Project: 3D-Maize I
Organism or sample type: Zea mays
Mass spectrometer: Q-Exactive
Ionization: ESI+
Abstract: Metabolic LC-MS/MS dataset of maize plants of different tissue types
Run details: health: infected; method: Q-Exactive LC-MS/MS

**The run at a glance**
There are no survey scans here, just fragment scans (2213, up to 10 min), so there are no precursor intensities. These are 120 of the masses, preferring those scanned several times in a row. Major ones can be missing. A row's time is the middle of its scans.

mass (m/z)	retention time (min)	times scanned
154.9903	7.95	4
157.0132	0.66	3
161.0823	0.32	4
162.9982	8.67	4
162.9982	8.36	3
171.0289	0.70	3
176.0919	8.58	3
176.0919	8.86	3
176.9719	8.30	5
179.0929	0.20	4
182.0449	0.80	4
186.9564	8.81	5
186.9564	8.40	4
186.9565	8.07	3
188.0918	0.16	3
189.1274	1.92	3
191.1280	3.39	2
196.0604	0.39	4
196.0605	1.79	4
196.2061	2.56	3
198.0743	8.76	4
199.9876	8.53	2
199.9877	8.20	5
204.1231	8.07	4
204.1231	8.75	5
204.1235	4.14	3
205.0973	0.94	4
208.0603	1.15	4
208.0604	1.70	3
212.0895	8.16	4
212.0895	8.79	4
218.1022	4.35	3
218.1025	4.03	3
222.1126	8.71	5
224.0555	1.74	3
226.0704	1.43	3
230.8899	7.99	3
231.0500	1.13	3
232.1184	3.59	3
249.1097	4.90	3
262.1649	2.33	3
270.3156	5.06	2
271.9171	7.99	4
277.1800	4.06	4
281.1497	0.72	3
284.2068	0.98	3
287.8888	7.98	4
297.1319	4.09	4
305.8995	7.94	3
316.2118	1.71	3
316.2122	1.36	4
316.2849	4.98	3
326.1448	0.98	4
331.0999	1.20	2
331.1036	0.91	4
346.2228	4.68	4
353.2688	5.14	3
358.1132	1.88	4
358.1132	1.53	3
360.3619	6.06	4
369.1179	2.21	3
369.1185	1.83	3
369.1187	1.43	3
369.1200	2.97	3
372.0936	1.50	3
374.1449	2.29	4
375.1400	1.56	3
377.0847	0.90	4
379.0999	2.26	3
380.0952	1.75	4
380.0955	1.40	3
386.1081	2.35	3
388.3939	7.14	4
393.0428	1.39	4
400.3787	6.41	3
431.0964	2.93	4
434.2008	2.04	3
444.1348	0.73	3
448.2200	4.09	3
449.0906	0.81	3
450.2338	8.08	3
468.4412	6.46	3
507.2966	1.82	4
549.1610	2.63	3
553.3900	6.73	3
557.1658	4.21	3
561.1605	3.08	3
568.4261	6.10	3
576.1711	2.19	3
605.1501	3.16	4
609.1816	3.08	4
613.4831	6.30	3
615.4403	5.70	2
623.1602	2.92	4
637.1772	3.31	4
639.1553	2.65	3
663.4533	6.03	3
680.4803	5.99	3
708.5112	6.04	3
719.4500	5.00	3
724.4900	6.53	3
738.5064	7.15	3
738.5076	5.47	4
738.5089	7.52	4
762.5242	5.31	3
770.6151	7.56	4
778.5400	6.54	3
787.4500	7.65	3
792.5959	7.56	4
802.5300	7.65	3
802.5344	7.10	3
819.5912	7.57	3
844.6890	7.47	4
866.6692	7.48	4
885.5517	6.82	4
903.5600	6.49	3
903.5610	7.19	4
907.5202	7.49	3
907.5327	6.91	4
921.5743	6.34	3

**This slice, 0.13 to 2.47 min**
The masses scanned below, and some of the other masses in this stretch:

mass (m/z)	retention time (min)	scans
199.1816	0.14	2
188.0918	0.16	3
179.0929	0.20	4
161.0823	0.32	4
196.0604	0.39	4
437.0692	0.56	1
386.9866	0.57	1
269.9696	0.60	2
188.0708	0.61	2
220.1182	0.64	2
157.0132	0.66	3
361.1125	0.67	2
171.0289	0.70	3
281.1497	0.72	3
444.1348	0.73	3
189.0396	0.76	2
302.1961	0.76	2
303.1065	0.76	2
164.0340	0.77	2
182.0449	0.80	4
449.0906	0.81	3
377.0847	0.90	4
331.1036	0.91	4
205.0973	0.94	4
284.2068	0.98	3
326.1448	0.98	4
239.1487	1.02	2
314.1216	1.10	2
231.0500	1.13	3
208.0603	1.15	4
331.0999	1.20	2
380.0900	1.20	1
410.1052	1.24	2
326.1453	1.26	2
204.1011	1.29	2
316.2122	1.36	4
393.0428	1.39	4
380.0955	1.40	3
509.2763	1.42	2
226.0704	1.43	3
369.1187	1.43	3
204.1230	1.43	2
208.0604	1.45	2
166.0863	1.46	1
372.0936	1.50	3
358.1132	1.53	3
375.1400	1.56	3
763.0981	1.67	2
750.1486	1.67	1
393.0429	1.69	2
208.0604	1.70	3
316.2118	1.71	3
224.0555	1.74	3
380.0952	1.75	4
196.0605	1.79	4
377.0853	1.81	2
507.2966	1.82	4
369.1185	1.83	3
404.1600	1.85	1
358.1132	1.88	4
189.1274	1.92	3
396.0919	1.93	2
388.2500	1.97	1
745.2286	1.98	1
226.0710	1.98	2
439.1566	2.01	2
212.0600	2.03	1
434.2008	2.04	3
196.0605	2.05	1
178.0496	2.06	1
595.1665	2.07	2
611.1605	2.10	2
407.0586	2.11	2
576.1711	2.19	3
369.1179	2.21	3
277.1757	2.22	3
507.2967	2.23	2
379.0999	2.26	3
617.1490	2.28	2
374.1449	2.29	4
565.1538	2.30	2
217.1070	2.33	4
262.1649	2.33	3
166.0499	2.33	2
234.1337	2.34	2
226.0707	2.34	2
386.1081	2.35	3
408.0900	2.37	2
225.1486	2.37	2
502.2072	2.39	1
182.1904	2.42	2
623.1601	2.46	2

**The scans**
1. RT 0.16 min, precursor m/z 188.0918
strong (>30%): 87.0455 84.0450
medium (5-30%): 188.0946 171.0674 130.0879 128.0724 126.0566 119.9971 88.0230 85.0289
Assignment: Composition C8H14NO4+; not identified further. A better scan would help confirm this.
Ranked candidates for C8H15NO5 [M+H-H2O]+: 0.39 2-(Acetylamino)-2,6-Dideoxy-Alpha-Galactopyranose, CC(=O)NC1C(O)OC(C)C(O)C1O; 0.04 N-(3,4,5-trihydroxy-6-methyloxan-2-yl)acetamide, CC(=O)NC1OC(C)C(O)C(O)C1O; 0.57 other

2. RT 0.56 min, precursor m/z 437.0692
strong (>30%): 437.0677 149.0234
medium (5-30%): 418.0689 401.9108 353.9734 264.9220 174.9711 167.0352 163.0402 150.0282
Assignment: Likely formula C14H22O13 ([M+K]+, ion C14H22KO13+). Another ion of the same compound would help confirm this.

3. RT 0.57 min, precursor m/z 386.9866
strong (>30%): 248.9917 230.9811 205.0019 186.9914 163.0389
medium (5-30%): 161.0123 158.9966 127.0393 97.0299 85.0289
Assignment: By mass alone: 127.0393 C6H7O3+, 85.0289 C4H5O2+. Formula: undetermined. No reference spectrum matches.

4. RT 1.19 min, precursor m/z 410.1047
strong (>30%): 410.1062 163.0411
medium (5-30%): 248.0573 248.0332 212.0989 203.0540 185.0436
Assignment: Best ion formula, uncertain: C16H21NNaO10+.

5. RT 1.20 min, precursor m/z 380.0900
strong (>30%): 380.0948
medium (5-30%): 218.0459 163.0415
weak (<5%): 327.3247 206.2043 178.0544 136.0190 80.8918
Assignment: Tentative formulas, best first: C17H19NO7P+ 0.62; C18H19ClNO6+ 0.16. If right, neutral C17H18NO7P, [M+H]+. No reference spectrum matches.

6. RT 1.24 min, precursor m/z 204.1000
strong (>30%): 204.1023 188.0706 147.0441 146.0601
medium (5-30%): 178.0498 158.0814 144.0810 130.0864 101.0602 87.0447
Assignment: Likely formula C12H13NO2 ([M+H]+, ion C12H14NO2+).

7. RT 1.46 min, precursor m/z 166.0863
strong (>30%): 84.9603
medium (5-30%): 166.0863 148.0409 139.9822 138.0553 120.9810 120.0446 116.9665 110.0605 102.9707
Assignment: Precursor loses C2H6O to 120.0446. Composition C9H12NO2+; not identified further. Some main peaks are unassigned, so the spectrum may be mixed.

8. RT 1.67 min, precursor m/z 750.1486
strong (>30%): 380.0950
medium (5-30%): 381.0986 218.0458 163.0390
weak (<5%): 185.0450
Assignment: Tentative formulas, best first: C25H37NO23P+ 0.26; C30H33NNaO20+ 0.22. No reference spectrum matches.

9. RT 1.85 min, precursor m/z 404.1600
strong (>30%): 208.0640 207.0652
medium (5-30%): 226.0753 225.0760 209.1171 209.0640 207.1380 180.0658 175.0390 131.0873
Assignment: Formula: undetermined. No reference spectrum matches.

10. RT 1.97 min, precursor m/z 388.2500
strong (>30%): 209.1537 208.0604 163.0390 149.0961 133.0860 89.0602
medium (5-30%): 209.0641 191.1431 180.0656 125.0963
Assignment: By mass alone: 89.0602 C4H9O2+. Possible markers: 89.0602 (polyethylene glycol unit). Tentative formulas, best first: C20H38NO4S+ 0.33. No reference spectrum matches.

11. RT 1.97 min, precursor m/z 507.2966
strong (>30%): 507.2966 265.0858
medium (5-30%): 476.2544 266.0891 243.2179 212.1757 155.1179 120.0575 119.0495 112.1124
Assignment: Precursor loses CH5N to 476.2544. By mass alone: 112.1124 C7H14N+. Tentative formulas, best first: C29H39N4O4+ 0.08. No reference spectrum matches.

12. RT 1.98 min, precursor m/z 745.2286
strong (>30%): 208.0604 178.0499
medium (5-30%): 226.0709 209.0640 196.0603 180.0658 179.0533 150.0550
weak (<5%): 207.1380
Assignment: Tentative formulas, best first: C23H45N4O21S+ 0.88. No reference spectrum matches.

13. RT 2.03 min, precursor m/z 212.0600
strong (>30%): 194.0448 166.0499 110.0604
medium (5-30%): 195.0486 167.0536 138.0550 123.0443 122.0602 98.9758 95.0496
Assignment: By mass alone: 110.0604 C6H8NO+, 95.0496 C6H7O+. Formula: undetermined. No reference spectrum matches.

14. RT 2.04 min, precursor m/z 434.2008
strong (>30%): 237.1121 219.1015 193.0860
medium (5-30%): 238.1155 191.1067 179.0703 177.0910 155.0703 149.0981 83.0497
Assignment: Likely formula C19H28O10 ([M+NH4]+, ion C19H32NO10+).

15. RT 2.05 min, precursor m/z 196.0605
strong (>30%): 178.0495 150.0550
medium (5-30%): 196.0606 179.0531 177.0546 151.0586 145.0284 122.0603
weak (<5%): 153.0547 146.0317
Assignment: Best ion formula, uncertain: C9H10NO4+.

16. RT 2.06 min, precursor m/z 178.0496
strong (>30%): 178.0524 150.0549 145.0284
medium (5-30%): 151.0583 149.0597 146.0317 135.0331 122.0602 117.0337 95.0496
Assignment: Composition C9H8NO3+; not identified further.

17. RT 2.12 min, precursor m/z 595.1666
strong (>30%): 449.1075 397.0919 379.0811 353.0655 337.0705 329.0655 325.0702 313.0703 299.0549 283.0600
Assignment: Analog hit: Neoeriocitrin | CC1OC(OC2C(Oc3cc(O)c4c(c3)OC(c3ccc(O)c(O)c3)CC4=O)OC(CO)C(O)C2O)C(O)C(O)C1O | [M+H-H2O]+ | delta +15.9949 | +O. That gives C27H31O15+. The formula is firmer than the structure.

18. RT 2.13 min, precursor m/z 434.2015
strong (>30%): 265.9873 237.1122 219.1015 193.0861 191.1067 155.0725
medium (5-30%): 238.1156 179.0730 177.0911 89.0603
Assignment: Composition C19H32NO10+; not identified further.

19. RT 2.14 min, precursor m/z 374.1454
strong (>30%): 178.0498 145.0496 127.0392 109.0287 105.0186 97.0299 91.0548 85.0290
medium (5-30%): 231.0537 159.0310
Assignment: Composition C16H24NO9+; not identified further. Class: Organooxygen compounds.

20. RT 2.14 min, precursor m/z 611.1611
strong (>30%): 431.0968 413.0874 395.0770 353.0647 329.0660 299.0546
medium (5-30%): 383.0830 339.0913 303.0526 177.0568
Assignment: Composition C27H31O16+; not identified further. Class: Flavonoids.

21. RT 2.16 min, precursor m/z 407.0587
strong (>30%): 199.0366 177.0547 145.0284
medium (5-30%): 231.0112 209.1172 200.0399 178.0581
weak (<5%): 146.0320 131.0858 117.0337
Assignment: Likely formula C16H16O11 ([M+Na]+, ion C16H16NaO11+).
Ranked candidates for C16H16O11 [M+Na]+: 0.45 2-Feruloylhydroxycitric acid, COc1cc(C=CC(=O)OC(C(=O)O)C(O)(CC(=O)O)C(=O)O)ccc1O; 0.55 other

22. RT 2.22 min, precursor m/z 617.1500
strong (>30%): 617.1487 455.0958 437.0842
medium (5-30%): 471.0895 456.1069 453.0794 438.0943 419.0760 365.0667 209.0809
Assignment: Likely formula C27H30O15 ([M+Na]+, ion C27H30NaO15+).

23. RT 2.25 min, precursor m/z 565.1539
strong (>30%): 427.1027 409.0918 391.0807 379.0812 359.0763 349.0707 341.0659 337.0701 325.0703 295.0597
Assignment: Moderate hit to Isoschaftoside, O=c1cc(-c2ccc(O)cc2)oc2c(C3OC(CO)C(O)C(O)C3O)c(O)c(C3OCC(O)C(O)C3O)c(O)c12; C26H28O14 as [M+H]+. The formula is firmer than the structure. Alternative with the same formula: Schaftoside (O=c1cc(-c2ccc(O)cc2)oc2c(C3OCC(O)C(O)C3O)c(O)c(C3OC(CO)C(O)C(O)C3O)c(O)c12). Belongs to Phenylpropanoids and polyketides > Flavonoids.

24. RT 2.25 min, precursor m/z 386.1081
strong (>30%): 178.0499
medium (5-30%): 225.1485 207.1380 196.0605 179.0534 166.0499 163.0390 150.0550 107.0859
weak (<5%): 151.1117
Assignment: Likely formula C16H19NO10 ([M+H]+, ion C16H20NO10+).

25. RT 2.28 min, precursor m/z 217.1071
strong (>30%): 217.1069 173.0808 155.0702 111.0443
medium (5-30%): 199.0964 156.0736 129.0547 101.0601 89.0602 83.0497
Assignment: Composition C10H17O5+; not identified further.

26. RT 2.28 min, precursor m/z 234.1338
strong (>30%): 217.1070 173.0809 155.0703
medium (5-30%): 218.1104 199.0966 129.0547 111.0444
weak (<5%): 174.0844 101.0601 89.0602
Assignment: Composition C10H20NO5+; not identified further.

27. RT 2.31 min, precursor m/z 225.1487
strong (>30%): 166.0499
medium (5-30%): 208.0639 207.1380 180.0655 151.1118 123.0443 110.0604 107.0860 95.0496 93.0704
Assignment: Precursor loses H2O to 207.1380. Composition C13H21O3+; not identified further. A better scan would help confirm this. Some main peaks are unassigned, so the spectrum may be mixed.

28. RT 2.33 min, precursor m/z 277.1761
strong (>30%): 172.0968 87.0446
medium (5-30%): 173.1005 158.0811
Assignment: Best ion formula, uncertain: C12H25N2O5+.

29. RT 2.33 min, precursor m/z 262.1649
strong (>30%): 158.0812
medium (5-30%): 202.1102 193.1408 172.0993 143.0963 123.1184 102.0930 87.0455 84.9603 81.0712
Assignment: Best ion formula, uncertain: C12H24NO5+.

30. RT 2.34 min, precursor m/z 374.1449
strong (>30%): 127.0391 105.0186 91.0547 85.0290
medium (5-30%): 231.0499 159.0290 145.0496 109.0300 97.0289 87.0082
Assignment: Tentatively O=C(O)CC(=O)OCC1OC(OCc2ccccc2)C(O)C(O)C1O or a related isomer (C16H20O9, [M+NH4]+). Class: Organooxygen compounds.

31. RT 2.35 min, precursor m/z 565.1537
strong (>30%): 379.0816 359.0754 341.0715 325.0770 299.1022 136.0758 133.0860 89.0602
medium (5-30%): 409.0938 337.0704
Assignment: Likely formula C26H28O14 ([M+H]+, ion C26H29O14+). A better scan would help confirm this.
Ranked candidates for C26H28O14 [M+H]+: 0.15 CC1OC(c2c(O)c(C3OCC(O)C(O)C3O)c3oc(-c4ccc(O)c(O)c4)cc(=O)c3c2O)C(O)C(O)C1O; 0.03 CC1OC(c2c(O)c(C3OCC(O)C(O)C3O)c(O)c3c(=O)cc(-c4ccc(O)c(O)c4)oc23)C(O)C(O)C1O; 0.82 other

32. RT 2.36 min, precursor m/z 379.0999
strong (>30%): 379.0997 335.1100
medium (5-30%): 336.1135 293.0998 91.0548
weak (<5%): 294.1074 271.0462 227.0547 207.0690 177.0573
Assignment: Appears at about the same time as scan 30, and the two masses fit one molecule, C16H20O9, as [M+NH4]+ there and [M+Na]+ here. Precursor loses CO2 to 335.1100, C3H2O3 to 293.0998. Tentatively O=C(O)CC(=O)OCC1OC(OCc2ccccc2)C(O)C(O)C1O or a related isomer (C16H20O9, [M+Na]+).

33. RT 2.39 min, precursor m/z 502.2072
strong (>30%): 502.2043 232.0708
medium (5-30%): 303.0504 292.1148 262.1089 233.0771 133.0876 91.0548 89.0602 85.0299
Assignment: Best ion formula, uncertain: C24H33NNaO9+. A better scan would help confirm this.
Ranked candidates for C24H33NO9 [M+Na]+: 0.12 COc1cc(C(NCCO)C(CO)Oc2c(OC)cc(C=CCO)cc2OC)cc(OC)c1O (in silico); 0.88 other

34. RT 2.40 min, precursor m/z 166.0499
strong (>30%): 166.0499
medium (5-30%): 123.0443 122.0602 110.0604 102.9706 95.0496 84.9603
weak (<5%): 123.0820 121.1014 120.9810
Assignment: Precursor loses HNCO to 123.0443, CO2 to 122.0602. Composition C8H8NO3+; not identified further.

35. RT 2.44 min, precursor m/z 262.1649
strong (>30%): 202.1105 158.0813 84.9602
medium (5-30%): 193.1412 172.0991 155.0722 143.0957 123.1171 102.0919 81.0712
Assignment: Best ion formula, uncertain: C12H24NO5+.

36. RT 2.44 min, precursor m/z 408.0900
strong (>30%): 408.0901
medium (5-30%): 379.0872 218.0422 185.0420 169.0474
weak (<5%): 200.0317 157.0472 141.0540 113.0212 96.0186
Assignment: Appears at about the same time as scan 24, and together they fit one molecule, C16H19NO10, as [M+H]+ there and [M+Na]+ here. So this ion is probably C16H19NNaO10+.

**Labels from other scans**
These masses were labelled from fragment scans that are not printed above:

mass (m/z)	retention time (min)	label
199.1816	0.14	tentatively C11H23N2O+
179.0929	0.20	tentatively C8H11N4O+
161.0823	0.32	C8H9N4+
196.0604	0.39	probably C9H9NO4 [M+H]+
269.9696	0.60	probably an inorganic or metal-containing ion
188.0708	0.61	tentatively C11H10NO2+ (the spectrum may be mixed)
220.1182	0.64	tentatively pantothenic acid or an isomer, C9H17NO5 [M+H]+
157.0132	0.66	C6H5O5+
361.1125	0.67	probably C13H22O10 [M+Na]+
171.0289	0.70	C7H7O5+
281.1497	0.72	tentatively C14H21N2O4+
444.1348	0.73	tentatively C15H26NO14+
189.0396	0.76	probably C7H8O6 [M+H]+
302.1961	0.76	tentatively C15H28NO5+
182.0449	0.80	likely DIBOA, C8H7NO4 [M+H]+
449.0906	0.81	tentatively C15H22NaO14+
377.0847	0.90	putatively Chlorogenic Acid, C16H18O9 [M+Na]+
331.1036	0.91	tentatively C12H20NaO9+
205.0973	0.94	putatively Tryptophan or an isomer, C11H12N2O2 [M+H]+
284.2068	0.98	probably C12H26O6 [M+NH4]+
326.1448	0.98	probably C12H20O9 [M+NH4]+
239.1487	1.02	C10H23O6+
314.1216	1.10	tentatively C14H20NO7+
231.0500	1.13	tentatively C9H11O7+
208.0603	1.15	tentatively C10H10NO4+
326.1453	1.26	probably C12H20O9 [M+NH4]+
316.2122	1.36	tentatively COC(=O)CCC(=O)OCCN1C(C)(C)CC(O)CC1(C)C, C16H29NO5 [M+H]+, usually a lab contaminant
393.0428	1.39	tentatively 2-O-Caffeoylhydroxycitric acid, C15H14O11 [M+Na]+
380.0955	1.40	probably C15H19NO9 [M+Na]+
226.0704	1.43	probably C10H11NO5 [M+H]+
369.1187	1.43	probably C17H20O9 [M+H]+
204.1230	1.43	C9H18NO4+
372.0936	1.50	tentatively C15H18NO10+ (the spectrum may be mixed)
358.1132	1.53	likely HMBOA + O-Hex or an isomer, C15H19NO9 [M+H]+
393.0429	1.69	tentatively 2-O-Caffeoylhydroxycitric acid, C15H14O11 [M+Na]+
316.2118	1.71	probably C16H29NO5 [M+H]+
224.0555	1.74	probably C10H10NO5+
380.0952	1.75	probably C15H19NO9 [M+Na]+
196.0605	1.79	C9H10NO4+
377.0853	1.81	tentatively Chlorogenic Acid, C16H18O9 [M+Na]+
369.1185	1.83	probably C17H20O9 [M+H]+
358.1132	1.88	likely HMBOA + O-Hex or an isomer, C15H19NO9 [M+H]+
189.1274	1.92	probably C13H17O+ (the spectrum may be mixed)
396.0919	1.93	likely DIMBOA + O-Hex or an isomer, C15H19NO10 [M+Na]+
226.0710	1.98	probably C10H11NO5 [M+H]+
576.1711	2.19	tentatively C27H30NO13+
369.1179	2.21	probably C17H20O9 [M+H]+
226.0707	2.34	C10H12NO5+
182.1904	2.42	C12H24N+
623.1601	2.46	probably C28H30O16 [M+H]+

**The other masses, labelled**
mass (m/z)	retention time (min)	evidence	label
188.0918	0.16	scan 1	probably C8H14NO4+
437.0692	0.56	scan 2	probably C14H22O13 [M+K]+
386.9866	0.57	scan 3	unassigned
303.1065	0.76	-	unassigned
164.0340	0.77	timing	probably [M+H-H2O]+ of the molecule that gives 182.0449 (likely DIBOA)
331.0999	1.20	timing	probably [M+Na]+ of the molecule that gives 326.1453 (C12H20O9)
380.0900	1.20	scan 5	unassigned
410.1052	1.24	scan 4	tentatively C16H21NNaO10+
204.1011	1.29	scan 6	probably C12H13NO2 [M+H]+
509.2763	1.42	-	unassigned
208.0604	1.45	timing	probably [M+H-H2O]+ of the molecule that gives 226.0704 (C10H11NO5)
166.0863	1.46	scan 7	probably C9H12NO2+ (the spectrum may be mixed)
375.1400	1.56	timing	probably [M+NH4]+ of the molecule that gives 358.1132 (likely HMBOA + O-Hex or an isomer)
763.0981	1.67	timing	probably [2M+Na]+ of the molecule that gives 393.0429 (tentatively 2-O-Caffeoylhydroxycitric acid)
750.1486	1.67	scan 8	unassigned
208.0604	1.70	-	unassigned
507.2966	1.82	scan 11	unassigned
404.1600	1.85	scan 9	unassigned
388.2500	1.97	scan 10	unassigned
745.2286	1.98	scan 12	unassigned
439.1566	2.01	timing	probably [M+Na]+ of the molecule that gives 434.2008 (C19H28O10)
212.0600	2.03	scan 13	unassigned
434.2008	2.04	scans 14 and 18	probably C19H28O10 [M+NH4]+
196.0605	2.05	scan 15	tentatively C9H10NO4+
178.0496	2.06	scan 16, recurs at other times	C9H8NO3+ (perhaps background, or a peak's tail)
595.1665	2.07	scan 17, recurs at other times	C27H31O15+ (perhaps background, or a peak's tail)
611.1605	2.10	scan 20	C27H31O16+
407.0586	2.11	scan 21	probably C16H16O11 [M+Na]+
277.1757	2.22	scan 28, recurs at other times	tentatively C12H25N2O5+ (perhaps background, or a peak's tail)
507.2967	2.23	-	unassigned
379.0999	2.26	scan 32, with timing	probably [M+Na]+ of the molecule that gives 374.1449 (tentatively O=C(O)CC(=O)OCC1OC(OCc2ccccc2)C(O)C(O)C1O or an isomer)
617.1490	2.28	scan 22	probably C27H30O15 [M+Na]+
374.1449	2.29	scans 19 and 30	tentatively O=C(O)CC(=O)OCC1OC(OCc2ccccc2)C(O)C(O)C1O or an isomer, C16H20O9 [M+NH4]+
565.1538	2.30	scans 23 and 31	tentatively Isoschaftoside or an isomer, C26H28O14 [M+H]+
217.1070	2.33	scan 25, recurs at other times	C10H17O5+ (perhaps background, or a peak's tail)
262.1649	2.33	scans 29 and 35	tentatively C12H24NO5+
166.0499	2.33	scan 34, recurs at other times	probably C8H8NO3+ (perhaps background, or a peak's tail)
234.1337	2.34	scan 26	C10H20NO5+
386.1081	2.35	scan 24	probably C16H19NO10 [M+H]+
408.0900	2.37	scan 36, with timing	probably [M+Na]+ of the molecule that gives 386.1081 (C16H19NO10)
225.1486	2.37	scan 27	probably C13H21O3+ (the spectrum may be mixed)
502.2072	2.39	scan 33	tentatively C24H33NNaO9+

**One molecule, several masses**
- At 0.80 min, 2 masses probably come from one molecule, likely DIBOA (C8H7NO4): 182.0449 [M+H]+ and 164.0340 [M+H-H2O]+.
- At 1.26 min, 2 masses probably come from one molecule, C12H20O9: 326.1453 [M+NH4]+ and 331.0999 [M+Na]+.
- At 1.43 min, 2 masses probably come from one molecule, C10H11NO5: 226.0704 [M+H]+ and 208.0604 [M+H-H2O]+.
- At 1.53 min, 2 masses probably come from one molecule, likely HMBOA + O-Hex or an isomer (C15H19NO9): 358.1132 [M+H]+ and 375.1400 [M+NH4]+.
- At 1.69 min, 2 masses probably come from one molecule, tentatively 2-O-Caffeoylhydroxycitric acid (C15H14O11): 393.0429 [M+Na]+ and 763.0981 [2M+Na]+.
- At 2.04 min, 2 masses probably come from one molecule, C19H28O10: 434.2008 [M+NH4]+ and 439.1566 [M+Na]+.
- At 2.29 min, 2 masses probably come from one molecule, tentatively O=C(O)CC(=O)OCC1OC(OCc2ccccc2)C(O)C(O)C1O or an isomer (C16H20O9): 374.1449 [M+NH4]+ and 379.0999 [M+Na]+.
- At 2.35 min, 2 masses probably come from one molecule, C16H19NO10: 386.1081 [M+H]+ and 408.0900 [M+Na]+.